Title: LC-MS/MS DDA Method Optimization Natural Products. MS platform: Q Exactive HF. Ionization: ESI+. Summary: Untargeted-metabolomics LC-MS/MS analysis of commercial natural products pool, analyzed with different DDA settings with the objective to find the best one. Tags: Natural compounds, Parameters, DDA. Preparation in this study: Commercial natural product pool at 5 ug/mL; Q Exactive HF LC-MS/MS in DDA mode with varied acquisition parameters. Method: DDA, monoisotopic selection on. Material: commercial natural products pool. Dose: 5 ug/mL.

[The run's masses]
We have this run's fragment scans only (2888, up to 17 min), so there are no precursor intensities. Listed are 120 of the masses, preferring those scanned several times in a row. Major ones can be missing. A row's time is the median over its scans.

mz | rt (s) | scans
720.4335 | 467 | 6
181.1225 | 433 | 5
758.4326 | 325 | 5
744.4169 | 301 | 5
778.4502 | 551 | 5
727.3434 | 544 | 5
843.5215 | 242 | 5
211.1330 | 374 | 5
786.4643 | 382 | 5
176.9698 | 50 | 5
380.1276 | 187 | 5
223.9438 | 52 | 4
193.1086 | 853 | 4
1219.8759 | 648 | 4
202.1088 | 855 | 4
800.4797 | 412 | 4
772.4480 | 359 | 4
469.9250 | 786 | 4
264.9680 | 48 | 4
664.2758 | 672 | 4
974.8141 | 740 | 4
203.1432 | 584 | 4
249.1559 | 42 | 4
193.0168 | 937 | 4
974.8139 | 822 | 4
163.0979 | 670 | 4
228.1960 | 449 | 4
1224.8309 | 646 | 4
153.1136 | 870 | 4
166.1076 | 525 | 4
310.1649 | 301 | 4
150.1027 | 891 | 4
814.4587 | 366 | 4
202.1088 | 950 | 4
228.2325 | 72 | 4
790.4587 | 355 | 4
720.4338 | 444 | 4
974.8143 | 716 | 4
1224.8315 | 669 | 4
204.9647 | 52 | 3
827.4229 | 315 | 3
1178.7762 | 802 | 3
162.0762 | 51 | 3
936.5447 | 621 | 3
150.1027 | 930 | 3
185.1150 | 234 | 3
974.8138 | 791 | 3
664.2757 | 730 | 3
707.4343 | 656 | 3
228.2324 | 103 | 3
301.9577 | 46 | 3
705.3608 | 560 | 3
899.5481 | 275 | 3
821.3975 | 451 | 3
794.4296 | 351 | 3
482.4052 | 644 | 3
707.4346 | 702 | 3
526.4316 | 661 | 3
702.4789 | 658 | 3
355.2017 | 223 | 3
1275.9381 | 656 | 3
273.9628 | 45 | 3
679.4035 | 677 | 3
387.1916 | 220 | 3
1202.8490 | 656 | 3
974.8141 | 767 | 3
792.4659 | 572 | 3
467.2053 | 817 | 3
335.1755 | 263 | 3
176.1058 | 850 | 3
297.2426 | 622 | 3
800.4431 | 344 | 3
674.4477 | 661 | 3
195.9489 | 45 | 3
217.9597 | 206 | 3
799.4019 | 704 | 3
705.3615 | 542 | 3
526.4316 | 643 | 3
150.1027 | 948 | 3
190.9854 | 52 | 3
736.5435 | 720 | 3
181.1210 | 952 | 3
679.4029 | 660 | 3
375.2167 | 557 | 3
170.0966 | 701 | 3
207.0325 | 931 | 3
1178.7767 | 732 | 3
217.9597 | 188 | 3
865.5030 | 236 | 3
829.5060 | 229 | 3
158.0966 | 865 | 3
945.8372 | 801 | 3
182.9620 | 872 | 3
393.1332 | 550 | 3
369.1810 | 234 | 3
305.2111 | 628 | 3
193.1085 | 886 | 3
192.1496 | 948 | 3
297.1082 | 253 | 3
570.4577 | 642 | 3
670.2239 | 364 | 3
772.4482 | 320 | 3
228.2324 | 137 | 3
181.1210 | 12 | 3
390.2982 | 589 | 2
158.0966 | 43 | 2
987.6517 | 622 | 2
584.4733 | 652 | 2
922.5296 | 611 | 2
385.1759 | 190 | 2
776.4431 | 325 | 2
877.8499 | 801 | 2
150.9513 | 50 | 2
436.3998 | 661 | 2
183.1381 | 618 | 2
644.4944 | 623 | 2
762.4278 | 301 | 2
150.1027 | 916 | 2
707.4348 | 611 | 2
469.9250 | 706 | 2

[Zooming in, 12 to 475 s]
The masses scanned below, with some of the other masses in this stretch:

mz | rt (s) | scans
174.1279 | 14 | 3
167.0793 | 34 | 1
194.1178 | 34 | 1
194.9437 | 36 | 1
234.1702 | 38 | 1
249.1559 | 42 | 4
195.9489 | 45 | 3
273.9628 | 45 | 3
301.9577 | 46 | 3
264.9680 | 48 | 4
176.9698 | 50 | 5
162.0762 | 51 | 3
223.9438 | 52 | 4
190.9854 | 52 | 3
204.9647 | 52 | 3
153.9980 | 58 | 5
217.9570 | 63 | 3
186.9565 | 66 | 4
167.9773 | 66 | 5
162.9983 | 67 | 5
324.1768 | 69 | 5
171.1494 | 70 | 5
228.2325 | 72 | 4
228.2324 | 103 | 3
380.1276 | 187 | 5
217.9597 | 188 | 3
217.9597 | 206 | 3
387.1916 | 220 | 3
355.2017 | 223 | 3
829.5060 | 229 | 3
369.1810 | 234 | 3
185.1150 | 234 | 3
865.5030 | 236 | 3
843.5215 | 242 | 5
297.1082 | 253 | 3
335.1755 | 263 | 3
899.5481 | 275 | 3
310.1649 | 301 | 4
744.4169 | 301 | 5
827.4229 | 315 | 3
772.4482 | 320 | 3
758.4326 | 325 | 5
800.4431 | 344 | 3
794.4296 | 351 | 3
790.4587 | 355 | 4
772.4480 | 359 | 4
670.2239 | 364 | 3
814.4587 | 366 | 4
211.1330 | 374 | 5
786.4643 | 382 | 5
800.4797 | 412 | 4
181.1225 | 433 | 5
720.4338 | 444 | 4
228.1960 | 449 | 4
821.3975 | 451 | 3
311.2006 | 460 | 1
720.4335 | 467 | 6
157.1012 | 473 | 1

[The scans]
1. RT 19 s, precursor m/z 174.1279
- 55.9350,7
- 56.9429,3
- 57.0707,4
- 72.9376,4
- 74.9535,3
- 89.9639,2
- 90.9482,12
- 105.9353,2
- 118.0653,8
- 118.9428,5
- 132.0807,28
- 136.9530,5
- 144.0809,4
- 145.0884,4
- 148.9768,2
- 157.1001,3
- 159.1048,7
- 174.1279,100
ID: C12H16N+; most likely C12H15N as [M+H]+. No structure assigned.
Fragment ions:
  174.1279 precursor
  159.1048 C11H13N+•
  145.0884 C10H11N+•
  144.0809 C10H10N+
  132.0807 C9H10N+
  118.0653 C8H8N+
  57.0707 C4H9+
Possible structures for C12H15N [M+H]+ (probability):
  33% 2,2,4-Trimethyl-1,2-dihydroquinoline, CC1=CC(C)(C)Nc2ccccc21
  67% something else

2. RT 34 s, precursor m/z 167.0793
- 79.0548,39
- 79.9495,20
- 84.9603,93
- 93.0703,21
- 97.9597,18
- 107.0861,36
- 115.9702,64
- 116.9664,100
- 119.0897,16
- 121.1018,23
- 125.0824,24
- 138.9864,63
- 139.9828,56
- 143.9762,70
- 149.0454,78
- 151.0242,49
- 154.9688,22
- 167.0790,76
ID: Fragments with one fitting formula: 125.0824 C5H9N4+.

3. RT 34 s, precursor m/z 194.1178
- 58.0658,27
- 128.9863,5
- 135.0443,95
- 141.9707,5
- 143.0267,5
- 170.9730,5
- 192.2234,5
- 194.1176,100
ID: [M]+ of C11H16NO2; best candidate, uncertain: (4-carboxyphenyl)methyl-trimethylazanium, C[N+](C)(C)Cc1ccc(C(=O)O)cc1.
Fragment ions:
  194.1176 precursor
  135.0443 C8H7O2+
  58.0658 C3H8N+
Possible structures for C11H16NO2 [M]+ (probability):
  56% (4-carboxyphenyl)methyl-trimethylazanium, C[N+](C)(C)Cc1ccc(C(=O)O)cc1
  6% (3-carboxyphenyl)methyl-trimethylazanium, C[N+](C)(C)Cc1cccc(C(=O)O)c1
  38% something else

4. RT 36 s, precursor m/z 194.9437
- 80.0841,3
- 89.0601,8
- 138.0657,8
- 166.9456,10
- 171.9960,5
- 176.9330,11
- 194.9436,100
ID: Mass differences fit H2O to 176.9330.

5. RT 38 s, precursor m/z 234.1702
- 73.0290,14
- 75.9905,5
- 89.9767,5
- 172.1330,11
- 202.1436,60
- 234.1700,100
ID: Composition C11H24NO4+; not identified further.
Fragment ions:
  234.1700 precursor
  202.1436 C10H20NO3+
  172.1330 C9H18NO2+
  73.0290 C3H5O2+

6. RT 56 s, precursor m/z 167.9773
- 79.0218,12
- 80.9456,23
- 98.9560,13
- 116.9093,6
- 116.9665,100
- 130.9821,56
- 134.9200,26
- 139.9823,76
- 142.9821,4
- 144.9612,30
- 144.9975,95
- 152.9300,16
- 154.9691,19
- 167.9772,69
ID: Likely inorganic or metal-containing ion.

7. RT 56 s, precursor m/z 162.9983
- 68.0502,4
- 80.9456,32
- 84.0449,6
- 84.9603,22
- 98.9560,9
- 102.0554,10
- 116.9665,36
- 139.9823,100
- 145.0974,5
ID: Likely inorganic or metal-containing ion.

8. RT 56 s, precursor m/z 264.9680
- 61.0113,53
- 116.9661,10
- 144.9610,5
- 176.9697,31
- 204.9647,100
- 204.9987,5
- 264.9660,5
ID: Likely inorganic or metal-containing ion.

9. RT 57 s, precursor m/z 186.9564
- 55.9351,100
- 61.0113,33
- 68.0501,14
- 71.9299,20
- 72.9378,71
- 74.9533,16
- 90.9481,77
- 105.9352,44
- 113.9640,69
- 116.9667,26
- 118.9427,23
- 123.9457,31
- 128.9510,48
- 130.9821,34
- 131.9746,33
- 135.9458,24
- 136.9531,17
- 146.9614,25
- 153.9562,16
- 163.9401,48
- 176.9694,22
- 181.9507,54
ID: Likely inorganic or metal-containing ion.

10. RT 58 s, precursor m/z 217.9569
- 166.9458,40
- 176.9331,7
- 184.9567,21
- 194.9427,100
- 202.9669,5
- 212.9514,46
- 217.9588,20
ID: Likely inorganic or metal-containing ion.

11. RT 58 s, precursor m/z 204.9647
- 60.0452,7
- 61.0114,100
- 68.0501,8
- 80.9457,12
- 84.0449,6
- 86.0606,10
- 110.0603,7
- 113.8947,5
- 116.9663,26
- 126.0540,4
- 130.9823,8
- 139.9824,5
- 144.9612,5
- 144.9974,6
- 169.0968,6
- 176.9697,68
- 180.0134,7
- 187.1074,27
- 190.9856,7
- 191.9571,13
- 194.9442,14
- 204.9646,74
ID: Likely inorganic or metal-containing ion. A better scan would help confirm this.

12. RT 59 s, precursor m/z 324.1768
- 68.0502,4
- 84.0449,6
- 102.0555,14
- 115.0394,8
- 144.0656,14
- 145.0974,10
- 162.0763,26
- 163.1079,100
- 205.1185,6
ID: C12H26N3O7+; most likely C12H25N3O7 as [M+H]+. No structure assigned. Likely class: Organooxygen compounds.
Fragment ions:
  205.1185 C8H17N2O4+
  163.1079 C6H15N2O3+
  162.0763 C6H12NO4+
  145.0974 C6H13N2O2+
  144.0656 C6H10NO3+
  115.0394 C5H7O3+
  102.0555 C4H8NO2+
  84.0449 C4H6NO+
  68.0502 C4H6N+
Possible structures for C12H25N3O7 [M+H]+ (probability):
  27% 4-O-(6-Amino-6-deoxy-glucopyranosyl)-2-deoxy-streptamine, NCC1OC(OC2C(N)CC(N)C(O)C2O)C(O)C(O)C1O
  21% Paromamine, NC1CC(N)C(OC2OC(CO)C(O)C(O)C2N)C(O)C1O
  10% Tobramycin, fragment AB or degraded, NC1CC(N)C(OC2OC(CO)C(O)C(N)C2O)C(O)C1O
  42% something else

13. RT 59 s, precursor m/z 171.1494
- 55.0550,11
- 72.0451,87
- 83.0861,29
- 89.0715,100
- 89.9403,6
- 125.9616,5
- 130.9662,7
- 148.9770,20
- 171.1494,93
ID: C9H19N2O+; most likely C9H18N2O as [M+H]+. No structure assigned.
Fragment ions:
  171.1494 precursor
  89.0715 C3H9N2O+
  83.0861 C6H11+
  72.0451 C3H6NO+
  55.0550 C4H7+
Possible structures for C9H18N2O [M+H]+ (probability):
  14% 3-Cyclohexyl-1,1-dimethylurea, CN(C)C(=O)NC1CCCCC1
  86% something else

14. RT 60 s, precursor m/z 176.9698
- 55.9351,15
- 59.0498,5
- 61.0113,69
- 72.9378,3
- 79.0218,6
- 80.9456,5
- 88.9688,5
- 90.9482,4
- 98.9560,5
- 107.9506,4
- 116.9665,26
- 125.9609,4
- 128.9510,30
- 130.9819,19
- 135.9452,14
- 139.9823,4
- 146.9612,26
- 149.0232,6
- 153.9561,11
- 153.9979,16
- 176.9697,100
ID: Likely inorganic or metal-containing ion.

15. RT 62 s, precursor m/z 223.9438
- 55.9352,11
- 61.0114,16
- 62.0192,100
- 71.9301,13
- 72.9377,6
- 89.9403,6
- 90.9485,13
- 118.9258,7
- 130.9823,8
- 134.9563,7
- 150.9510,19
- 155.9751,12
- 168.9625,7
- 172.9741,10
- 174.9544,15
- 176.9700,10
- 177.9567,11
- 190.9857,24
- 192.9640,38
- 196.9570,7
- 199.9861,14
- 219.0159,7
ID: Likely inorganic or metal-containing ion.

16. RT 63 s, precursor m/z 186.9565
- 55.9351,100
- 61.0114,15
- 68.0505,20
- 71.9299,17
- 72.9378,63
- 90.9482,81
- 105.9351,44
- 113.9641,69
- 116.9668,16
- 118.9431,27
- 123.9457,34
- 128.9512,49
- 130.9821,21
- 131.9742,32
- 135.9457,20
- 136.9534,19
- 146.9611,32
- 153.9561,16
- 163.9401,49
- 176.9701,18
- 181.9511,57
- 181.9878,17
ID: Likely inorganic or metal-containing ion.

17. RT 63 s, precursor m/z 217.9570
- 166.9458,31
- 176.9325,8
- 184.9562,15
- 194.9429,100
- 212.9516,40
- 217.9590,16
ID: Likely inorganic or metal-containing ion.

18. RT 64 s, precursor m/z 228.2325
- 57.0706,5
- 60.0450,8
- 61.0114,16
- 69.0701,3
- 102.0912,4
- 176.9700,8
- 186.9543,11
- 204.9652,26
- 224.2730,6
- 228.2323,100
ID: Best ion formula, uncertain: C14H30NO+.

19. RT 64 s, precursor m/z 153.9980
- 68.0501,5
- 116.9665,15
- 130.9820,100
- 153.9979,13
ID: Likely inorganic or metal-containing ion.

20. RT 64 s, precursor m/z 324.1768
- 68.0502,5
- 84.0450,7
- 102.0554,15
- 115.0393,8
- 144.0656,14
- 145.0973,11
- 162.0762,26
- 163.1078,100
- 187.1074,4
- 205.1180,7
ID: C12H26N3O7+; most likely C12H25N3O7 as [M+H]+. No structure assigned. Likely class: Organooxygen compounds.
Fragment ions:
  205.1180 C8H17N2O4+
  187.1074 C8H15N2O3+
  163.1078 C6H15N2O3+
  162.0762 C6H12NO4+
  145.0973 C6H13N2O2+
  144.0656 C6H10NO3+
  115.0393 C5H7O3+
  102.0554 C4H8NO2+
  84.0450 C4H6NO+
  68.0502 C4H6N+
Possible structures for C12H25N3O7 [M+H]+ (probability):
  27% 4-O-(6-Amino-6-deoxy-glucopyranosyl)-2-deoxy-streptamine, NCC1OC(OC2C(N)CC(N)C(O)C2O)C(O)C(O)C1O
  21% Paromamine, NC1CC(N)C(OC2OC(CO)C(O)C(O)C2N)C(O)C1O
  10% Tobramycin, fragment AB or degraded, NC1CC(N)C(OC2OC(CO)C(O)C(N)C2O)C(O)C1O
  42% something else

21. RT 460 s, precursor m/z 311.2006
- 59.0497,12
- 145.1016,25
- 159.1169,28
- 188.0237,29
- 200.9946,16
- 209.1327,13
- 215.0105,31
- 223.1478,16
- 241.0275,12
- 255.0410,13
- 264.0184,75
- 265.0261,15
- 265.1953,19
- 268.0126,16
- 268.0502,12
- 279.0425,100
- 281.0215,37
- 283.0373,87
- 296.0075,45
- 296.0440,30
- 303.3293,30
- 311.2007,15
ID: Mass differences fit CH2O2 to 265.1953. Fragments with one fitting formula: 159.1169 C12H15+, 145.1016 C11H13+.

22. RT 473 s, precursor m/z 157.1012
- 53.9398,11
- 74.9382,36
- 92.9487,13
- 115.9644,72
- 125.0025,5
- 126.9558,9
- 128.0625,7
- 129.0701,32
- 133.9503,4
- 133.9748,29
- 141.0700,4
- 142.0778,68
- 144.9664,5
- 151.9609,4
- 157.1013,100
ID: Best ion formula, uncertain: C12H13+.

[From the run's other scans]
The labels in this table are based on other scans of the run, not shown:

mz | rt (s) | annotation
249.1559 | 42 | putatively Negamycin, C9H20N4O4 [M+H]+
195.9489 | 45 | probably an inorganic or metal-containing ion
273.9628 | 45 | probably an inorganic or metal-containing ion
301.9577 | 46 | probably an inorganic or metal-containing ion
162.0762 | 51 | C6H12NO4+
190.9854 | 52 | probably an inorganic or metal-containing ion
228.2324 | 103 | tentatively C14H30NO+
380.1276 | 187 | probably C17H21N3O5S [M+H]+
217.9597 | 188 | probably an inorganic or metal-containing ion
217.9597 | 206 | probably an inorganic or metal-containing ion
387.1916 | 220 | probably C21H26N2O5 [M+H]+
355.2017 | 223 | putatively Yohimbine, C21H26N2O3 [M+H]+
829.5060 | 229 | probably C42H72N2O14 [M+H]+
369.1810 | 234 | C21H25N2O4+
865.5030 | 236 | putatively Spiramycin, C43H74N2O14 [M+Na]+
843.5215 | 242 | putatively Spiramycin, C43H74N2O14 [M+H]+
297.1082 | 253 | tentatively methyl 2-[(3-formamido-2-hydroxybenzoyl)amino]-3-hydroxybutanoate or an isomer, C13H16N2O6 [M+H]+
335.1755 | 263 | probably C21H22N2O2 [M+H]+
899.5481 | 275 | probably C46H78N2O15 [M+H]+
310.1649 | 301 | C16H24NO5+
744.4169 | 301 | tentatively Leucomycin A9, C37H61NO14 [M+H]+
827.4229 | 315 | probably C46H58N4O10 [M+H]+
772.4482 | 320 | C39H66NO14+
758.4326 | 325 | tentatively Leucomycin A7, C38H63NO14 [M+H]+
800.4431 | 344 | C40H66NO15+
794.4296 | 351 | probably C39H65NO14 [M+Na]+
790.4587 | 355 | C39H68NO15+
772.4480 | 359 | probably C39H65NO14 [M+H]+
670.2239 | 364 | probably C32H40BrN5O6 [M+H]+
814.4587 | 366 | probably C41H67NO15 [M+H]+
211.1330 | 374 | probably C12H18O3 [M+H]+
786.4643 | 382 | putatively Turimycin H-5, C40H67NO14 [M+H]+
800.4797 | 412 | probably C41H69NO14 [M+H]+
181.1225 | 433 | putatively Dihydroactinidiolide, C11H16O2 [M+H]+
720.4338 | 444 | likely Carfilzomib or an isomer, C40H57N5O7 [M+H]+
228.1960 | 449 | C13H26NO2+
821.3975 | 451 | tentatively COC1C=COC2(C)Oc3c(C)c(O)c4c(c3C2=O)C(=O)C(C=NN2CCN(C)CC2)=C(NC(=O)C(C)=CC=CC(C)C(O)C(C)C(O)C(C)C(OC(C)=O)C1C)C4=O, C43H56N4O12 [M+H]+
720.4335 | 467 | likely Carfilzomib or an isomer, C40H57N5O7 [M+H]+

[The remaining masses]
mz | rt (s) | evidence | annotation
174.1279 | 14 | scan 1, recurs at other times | probably C12H15N [M+H]+ (perhaps background, or a peak's tail)
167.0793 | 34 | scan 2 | unknown
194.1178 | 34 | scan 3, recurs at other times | tentatively (4-carboxyphenyl)methyl-trimethylazanium, C11H16NO2 [M]+, usually a lab contaminant (perhaps background, or a peak's tail)
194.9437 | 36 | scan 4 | unknown
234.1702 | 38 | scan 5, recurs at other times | C11H24NO4+ (perhaps background, or a peak's tail)
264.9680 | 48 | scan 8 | probably an inorganic or metal-containing ion
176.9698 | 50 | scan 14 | probably an inorganic or metal-containing ion
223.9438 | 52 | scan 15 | probably an inorganic or metal-containing ion
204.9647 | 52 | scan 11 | probably an inorganic or metal-containing ion
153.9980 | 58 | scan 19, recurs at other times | probably an inorganic or metal-containing ion (perhaps background, or a peak's tail)
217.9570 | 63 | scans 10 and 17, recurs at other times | probably an inorganic or metal-containing ion (perhaps background, or a peak's tail)
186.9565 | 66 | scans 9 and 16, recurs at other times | probably an inorganic or metal-containing ion (perhaps background, or a peak's tail)
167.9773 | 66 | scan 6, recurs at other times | probably an inorganic or metal-containing ion (perhaps background, or a peak's tail)
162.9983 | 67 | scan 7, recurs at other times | probably an inorganic or metal-containing ion (perhaps background, or a peak's tail)
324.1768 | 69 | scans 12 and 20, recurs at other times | probably C12H25N3O7 [M+H]+ (perhaps background, or a peak's tail)
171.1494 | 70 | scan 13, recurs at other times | probably C9H18N2O [M+H]+ (perhaps background, or a peak's tail)
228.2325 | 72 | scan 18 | tentatively C14H30NO+
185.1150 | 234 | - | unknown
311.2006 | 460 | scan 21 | unknown
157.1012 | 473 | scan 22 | tentatively C12H13+